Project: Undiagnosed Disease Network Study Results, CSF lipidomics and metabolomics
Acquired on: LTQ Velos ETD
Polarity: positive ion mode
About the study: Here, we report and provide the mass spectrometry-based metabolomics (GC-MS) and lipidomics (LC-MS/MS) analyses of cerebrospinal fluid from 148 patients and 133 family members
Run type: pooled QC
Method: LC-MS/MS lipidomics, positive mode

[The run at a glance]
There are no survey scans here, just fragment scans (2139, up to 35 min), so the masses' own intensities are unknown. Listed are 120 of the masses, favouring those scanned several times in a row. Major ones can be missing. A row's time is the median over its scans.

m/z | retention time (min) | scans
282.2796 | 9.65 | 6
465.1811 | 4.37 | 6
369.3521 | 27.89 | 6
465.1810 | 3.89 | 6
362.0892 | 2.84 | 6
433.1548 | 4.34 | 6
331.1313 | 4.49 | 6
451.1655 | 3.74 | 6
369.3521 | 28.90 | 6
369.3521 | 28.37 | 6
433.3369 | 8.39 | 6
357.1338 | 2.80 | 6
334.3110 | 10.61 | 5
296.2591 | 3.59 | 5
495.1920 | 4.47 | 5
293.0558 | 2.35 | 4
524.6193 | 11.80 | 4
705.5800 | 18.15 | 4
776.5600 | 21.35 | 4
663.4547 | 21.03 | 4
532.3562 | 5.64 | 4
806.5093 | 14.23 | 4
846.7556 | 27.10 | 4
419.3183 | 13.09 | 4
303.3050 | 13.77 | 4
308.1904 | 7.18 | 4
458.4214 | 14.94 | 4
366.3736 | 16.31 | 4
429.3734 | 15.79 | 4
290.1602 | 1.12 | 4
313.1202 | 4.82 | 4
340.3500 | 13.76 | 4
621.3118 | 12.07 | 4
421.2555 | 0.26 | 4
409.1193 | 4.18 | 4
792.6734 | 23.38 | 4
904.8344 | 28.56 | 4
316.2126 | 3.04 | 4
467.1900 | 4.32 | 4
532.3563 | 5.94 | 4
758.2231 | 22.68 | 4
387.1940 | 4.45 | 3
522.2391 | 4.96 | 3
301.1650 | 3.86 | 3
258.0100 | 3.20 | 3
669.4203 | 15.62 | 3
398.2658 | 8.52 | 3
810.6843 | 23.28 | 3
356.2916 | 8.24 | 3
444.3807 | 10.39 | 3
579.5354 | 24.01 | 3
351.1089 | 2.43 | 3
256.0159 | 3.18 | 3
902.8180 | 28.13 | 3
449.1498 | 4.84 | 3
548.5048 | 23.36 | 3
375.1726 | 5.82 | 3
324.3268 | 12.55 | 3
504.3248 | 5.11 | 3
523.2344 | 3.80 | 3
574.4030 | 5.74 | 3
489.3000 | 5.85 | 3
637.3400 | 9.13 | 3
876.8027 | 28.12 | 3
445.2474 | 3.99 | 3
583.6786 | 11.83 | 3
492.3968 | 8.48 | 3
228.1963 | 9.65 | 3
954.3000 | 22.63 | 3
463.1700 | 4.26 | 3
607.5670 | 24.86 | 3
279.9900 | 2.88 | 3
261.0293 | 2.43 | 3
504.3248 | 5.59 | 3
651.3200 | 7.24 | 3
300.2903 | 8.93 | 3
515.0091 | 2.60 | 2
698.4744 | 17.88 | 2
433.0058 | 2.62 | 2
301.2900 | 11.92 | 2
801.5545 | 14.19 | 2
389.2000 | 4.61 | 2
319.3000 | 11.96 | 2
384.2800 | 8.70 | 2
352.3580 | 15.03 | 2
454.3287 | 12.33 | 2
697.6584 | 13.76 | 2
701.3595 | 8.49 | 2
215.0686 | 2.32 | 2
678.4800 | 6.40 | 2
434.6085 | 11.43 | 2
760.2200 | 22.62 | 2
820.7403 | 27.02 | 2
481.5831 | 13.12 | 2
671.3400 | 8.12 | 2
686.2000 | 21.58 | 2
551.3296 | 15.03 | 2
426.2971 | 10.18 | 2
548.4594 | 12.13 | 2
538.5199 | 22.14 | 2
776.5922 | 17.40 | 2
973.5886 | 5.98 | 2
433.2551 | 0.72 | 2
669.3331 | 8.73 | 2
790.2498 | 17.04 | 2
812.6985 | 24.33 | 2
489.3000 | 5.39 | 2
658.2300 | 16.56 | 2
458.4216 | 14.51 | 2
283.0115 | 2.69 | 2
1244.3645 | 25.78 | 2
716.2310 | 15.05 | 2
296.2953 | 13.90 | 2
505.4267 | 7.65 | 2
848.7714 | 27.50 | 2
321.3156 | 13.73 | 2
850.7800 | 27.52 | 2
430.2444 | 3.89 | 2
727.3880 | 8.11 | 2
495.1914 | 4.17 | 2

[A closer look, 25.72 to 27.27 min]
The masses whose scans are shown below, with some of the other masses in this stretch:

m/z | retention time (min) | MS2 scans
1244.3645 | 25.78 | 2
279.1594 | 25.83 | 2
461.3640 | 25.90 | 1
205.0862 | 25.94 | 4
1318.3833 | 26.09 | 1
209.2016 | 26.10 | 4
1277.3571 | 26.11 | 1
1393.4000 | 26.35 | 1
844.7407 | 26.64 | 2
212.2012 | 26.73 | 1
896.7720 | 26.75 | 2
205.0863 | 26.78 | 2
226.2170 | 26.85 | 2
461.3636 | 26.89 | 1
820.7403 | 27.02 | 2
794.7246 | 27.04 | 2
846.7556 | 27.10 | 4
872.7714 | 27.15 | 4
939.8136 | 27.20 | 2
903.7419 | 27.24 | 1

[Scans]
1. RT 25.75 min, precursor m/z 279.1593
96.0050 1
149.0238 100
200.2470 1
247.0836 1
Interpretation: C16H23O4+; most likely C16H22O4 as [M+H]+. No structure assigned. (p = 0.82).
Ranked candidates for C16H22O4 [M+H]+:
  0.26 Octyl hydrogen phthalate, CCCCCCCCOC(=O)c1ccccc1C(=O)O
  0.07 Dibutyl phthalate, CCCCOC(=O)c1ccccc1C(=O)OCCCC
  0.07 Diisobutyl phthalate, CC(C)COC(=O)c1ccccc1C(=O)OCC(C)C
  0.60 none of these
Annotated peaks:
  149.0238: C8H5O3+

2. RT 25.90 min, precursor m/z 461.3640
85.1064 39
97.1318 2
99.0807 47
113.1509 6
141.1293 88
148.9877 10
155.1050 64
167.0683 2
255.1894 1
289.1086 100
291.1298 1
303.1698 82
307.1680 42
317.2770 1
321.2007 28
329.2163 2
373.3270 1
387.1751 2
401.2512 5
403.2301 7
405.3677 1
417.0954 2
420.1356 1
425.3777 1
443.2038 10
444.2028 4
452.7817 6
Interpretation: The ion is C29H49O4+. This scan alone may not settle the call. Some main peaks are unassigned, so the spectrum may be mixed.

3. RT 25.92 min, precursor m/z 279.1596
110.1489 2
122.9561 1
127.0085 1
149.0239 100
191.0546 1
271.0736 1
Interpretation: C16H23O4+; most likely C16H22O4 as [M+H]+. No structure assigned. (p = 0.95). Class: Benzene and substituted derivatives.
Ranked candidates for C16H22O4 [M+H]+:
  0.30 Dibutyl phthalate, CCCCOC(=O)c1ccccc1C(=O)OCCCC
  0.07 Diisobutyl phthalate, CC(C)COC(=O)c1ccccc1C(=O)OCC(C)C
  0.07 Octyl hydrogen phthalate, CCCCCCCCOC(=O)c1ccccc1C(=O)O
  0.56 none of these
Annotated peaks:
  149.0239: C8H5O3+

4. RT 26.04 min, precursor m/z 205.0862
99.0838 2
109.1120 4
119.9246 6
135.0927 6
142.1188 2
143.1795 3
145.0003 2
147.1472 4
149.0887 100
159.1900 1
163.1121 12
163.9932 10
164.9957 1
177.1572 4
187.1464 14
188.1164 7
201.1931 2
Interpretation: Best ion formula, uncertain: C12H13O3+. This scan alone may not settle the call. Some main peaks are unassigned, so the spectrum may be mixed.

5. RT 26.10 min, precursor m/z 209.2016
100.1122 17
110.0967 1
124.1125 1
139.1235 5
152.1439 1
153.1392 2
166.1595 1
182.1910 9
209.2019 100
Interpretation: C13H25N2+; most likely C13H24N2 as [M+H]+. No structure assigned. (p = 0.82).
Annotated peaks:
  100.1122: C6H14N+
  124.1125: C8H14N+ loss of C5H11N
  139.1235: C8H15N2+ loss of C5H10
  152.1439: C10H18N+ loss of C3H7N
  153.1392: C9H17N2+ loss of C4H8
  166.1595: C11H20N+ loss of C2H5N
  182.1910: C12H24N+ loss of HCN
  209.2019: C13H25N2+ precursor

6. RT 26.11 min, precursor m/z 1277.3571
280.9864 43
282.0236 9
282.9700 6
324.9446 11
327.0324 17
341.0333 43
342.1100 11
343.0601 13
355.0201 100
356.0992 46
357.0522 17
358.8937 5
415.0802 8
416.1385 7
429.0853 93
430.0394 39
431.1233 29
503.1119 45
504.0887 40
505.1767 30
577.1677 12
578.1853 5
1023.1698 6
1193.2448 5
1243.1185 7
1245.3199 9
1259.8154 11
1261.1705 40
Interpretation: Reads as siloxane background ion. This scan alone may not settle the call. (p = 0.93)

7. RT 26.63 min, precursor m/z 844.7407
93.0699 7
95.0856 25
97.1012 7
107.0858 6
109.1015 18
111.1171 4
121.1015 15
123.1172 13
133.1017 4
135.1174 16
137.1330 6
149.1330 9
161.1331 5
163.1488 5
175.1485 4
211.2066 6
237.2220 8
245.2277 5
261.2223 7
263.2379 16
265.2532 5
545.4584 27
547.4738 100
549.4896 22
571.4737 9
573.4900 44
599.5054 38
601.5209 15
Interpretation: triacylglycerol; TG 50:4; C53H94O6; [M+NH4]+.
Annotated peaks:
  93.0699: C7H9+
  95.0856: C7H11+
  97.1012: C7H13+
  107.0858: C8H11+
  109.1015: C8H13+
  111.1171: C8H15+
  121.1015: C9H13+
  123.1172: C9H15+
  133.1017: C10H13+
  135.1174: C10H15+
  137.1330: C10H17+
  149.1330: C11H17+
  161.1331: C12H17+
  163.1488: C12H19+
  175.1485: C13H19+
  211.2066: C14H27O+
  237.2220: C16H29O+
  245.2277: C18H29+
  261.2223: C18H29O+
  263.2379: C18H31O+
  265.2532: C18H33O+
  545.4584: C35H61O4+
  547.4738: C35H63O4+
  549.4896: C35H65O4+
  571.4737: C37H63O4+
  573.4900: C37H65O4+
  599.5054: C39H67O4+
  601.5209: C39H69O4+

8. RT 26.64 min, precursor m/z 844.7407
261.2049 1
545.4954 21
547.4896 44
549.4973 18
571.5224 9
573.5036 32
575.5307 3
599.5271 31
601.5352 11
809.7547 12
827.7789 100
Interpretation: The ion is C53H98NO6+. This scan alone may not settle the call.

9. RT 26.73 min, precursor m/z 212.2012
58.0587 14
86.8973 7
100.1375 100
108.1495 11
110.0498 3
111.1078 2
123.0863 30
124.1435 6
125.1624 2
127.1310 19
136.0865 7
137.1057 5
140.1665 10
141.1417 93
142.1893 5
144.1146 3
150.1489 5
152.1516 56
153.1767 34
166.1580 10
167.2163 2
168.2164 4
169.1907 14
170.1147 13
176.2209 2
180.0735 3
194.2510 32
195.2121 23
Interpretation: Best ion formula, uncertain: C13H26NO+. Some main peaks are unassigned, so the spectrum may be mixed.

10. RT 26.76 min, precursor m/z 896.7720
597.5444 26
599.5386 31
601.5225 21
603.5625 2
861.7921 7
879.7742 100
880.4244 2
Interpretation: The ion is C57H102NO6+.

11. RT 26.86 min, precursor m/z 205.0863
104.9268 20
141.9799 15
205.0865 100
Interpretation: Best ion formula, uncertain: C12H13O3+. This scan alone may not settle the call.

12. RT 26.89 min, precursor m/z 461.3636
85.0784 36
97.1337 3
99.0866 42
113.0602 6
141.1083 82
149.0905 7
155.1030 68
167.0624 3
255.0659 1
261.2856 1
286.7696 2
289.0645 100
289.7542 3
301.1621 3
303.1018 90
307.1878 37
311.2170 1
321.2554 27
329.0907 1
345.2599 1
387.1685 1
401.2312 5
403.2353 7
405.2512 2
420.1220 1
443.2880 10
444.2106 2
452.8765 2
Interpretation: Best ion formula, uncertain: C29H49O4+. This scan alone may not settle the call. Some main peaks are unassigned, so the spectrum may be mixed.

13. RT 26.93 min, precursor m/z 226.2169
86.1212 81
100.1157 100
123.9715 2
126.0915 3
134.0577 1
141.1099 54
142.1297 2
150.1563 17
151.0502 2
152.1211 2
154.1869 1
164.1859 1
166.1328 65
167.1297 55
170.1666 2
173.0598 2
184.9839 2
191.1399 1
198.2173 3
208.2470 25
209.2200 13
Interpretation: Best ion formula, uncertain: C14H28NO+. This scan alone may not settle the call. Some main peaks are unassigned, so the spectrum may be mixed.

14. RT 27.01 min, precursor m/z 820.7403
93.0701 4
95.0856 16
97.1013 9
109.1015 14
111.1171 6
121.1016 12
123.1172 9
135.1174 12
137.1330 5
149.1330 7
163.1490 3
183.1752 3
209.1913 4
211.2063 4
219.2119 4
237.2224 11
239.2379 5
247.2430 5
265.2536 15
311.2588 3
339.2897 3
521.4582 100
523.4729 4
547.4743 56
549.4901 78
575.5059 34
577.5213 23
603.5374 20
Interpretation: Level 3: TG 48:2 | C51H94O6 | [M+NH4]+. Sum composition; the individual chains are not resolved.
Annotated peaks:
  95.0856: C7H11+
  97.1013: C7H13+
  109.1015: C8H13+
  111.1171: C8H15+
  121.1016: C9H13+
  123.1172: C9H15+
  135.1174: C10H15+
  137.1330: C10H17+
  149.1330: C11H17+
  211.2063: C14H27O+
  219.2119: C16H27+
  237.2224: C16H29O+
  239.2379: C16H31O+
  247.2430: C18H31+
  265.2536: C18H33O+
  521.4582: C33H61O4+
  523.4729: C33H63O4+
  547.4743: C35H63O4+
  549.4901: C35H65O4+
  575.5059: C37H67O4+
  577.5213: C37H69O4+
  603.5374: C39H71O4+

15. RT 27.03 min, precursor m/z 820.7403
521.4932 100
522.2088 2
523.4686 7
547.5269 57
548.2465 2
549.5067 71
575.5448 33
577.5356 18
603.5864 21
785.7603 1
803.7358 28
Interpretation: Best ion formula, uncertain: C51H98NO6+.

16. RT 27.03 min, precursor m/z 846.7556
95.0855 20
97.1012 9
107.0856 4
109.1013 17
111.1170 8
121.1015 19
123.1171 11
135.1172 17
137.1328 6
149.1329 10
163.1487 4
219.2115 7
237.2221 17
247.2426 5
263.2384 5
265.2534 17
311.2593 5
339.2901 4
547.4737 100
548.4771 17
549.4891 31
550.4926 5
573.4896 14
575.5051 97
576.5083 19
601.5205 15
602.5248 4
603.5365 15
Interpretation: [M+NH4]+ of TG 50:3, C53H96O6 (rule-based lipid annotation).
Annotated peaks:
  95.0855: C7H11+
  97.1012: C7H13+
  107.0856: C8H11+
  109.1013: C8H13+
  111.1170: C8H15+
  121.1015: C9H13+
  123.1171: C9H15+
  135.1172: C10H15+
  137.1328: C10H17+
  149.1329: C11H17+
  219.2115: C16H27+
  237.2221: C16H29O+
  247.2426: C18H31+
  263.2384: C18H31O+
  265.2534: C18H33O+
  311.2593: C19H35O3+
  547.4737: C35H63O4+
  549.4891: C35H65O4+
  573.4896: C37H65O4+
  575.5051: C37H67O4+
  601.5205: C39H69O4+
  603.5365: C39H71O4+

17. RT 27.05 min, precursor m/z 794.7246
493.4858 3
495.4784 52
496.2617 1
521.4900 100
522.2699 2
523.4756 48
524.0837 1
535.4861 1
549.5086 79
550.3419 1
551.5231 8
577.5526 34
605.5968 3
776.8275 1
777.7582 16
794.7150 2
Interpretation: The ion is C49H96NO6+. This scan alone may not settle the call.

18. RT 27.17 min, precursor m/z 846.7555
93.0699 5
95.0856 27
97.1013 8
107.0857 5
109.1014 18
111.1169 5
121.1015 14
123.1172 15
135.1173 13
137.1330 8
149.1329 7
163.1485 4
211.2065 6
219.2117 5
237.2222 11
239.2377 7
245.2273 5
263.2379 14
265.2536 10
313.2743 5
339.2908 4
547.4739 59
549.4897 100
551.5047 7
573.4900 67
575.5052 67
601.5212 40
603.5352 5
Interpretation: triacylglycerol; TG 50:3; C53H96O6; [M+NH4]+. Sum composition; the individual chains are not resolved.
Annotated peaks:
  93.0699: C7H9+
  95.0856: C7H11+
  97.1013: C7H13+
  107.0857: C8H11+
  109.1014: C8H13+
  111.1169: C8H15+
  121.1015: C9H13+
  123.1172: C9H15+
  135.1173: C10H15+
  137.1330: C10H17+
  149.1329: C11H17+
  163.1485: C12H19+
  211.2065: C14H27O+
  219.2117: C16H27+
  237.2222: C16H29O+
  239.2377: C16H31O+
  245.2273: C18H29+
  263.2379: C18H31O+
  265.2536: C18H33O+
  313.2743: C19H37O3+
  339.2908: C21H39O3+
  547.4739: C35H63O4+
  549.4897: C35H65O4+
  551.5047: C35H67O4+
  573.4900: C37H65O4+
  575.5052: C37H67O4+
  601.5212: C39H69O4+
  603.5352: C39H71O4+

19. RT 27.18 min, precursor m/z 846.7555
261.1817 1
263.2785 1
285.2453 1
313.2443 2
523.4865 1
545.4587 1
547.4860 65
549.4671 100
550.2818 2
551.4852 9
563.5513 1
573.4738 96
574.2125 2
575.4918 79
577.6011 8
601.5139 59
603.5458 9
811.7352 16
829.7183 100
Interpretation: The ion is C53H100NO6+.

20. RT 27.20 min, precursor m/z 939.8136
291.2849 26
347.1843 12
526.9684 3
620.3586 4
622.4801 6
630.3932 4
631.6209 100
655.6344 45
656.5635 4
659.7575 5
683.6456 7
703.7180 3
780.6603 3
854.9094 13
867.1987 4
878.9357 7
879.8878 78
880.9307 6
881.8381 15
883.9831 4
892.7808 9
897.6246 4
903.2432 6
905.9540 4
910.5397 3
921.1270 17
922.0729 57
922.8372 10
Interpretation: Best ion formula, uncertain: C59H107N2O6+. Another ion of the same compound would help confirm this.

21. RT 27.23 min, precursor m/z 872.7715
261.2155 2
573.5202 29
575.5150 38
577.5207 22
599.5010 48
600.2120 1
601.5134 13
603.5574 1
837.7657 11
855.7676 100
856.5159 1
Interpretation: The ion is C55H102NO6+. (p = 0.96).
Annotated peaks:
  577.5207: C37H69O4+
  855.7676: C55H101NO5+•

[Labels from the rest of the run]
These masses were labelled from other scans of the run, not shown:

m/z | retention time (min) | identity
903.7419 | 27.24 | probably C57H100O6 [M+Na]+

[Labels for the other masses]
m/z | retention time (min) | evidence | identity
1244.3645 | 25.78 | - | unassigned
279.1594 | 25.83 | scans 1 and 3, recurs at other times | probably C16H22O4 [M+H]+ (perhaps background, or a peak's tail)
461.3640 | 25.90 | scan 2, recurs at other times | probably C29H49O4+ (the spectrum may be mixed) (perhaps background, or a peak's tail)
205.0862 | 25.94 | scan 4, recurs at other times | tentatively C12H13O3+ (the spectrum may be mixed) (perhaps background, or a peak's tail)
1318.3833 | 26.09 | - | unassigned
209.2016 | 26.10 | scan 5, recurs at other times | probably C13H24N2 [M+H]+ (perhaps background, or a peak's tail)
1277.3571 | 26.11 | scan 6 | probably a siloxane background ion
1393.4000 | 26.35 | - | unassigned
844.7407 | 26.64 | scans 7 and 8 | TG 50:4, C53H94O6 [M+NH4]+
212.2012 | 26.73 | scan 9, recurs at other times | tentatively C13H26NO+ (the spectrum may be mixed) (perhaps background, or a peak's tail)
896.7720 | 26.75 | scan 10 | probably C57H102NO6+
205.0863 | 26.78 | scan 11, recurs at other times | tentatively C12H13O3+ (perhaps background, or a peak's tail)
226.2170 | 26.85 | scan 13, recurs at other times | tentatively C14H28NO+ (the spectrum may be mixed) (perhaps background, or a peak's tail)
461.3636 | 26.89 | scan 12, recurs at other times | tentatively C29H49O4+ (the spectrum may be mixed) (perhaps background, or a peak's tail)
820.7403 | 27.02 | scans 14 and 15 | TG 48:2, C51H94O6 [M+NH4]+
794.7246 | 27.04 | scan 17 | probably C49H96NO6+
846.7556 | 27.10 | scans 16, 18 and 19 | TG 50:3, C53H96O6 [M+NH4]+
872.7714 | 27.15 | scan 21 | C55H102NO6+
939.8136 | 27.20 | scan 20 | tentatively C59H107N2O6+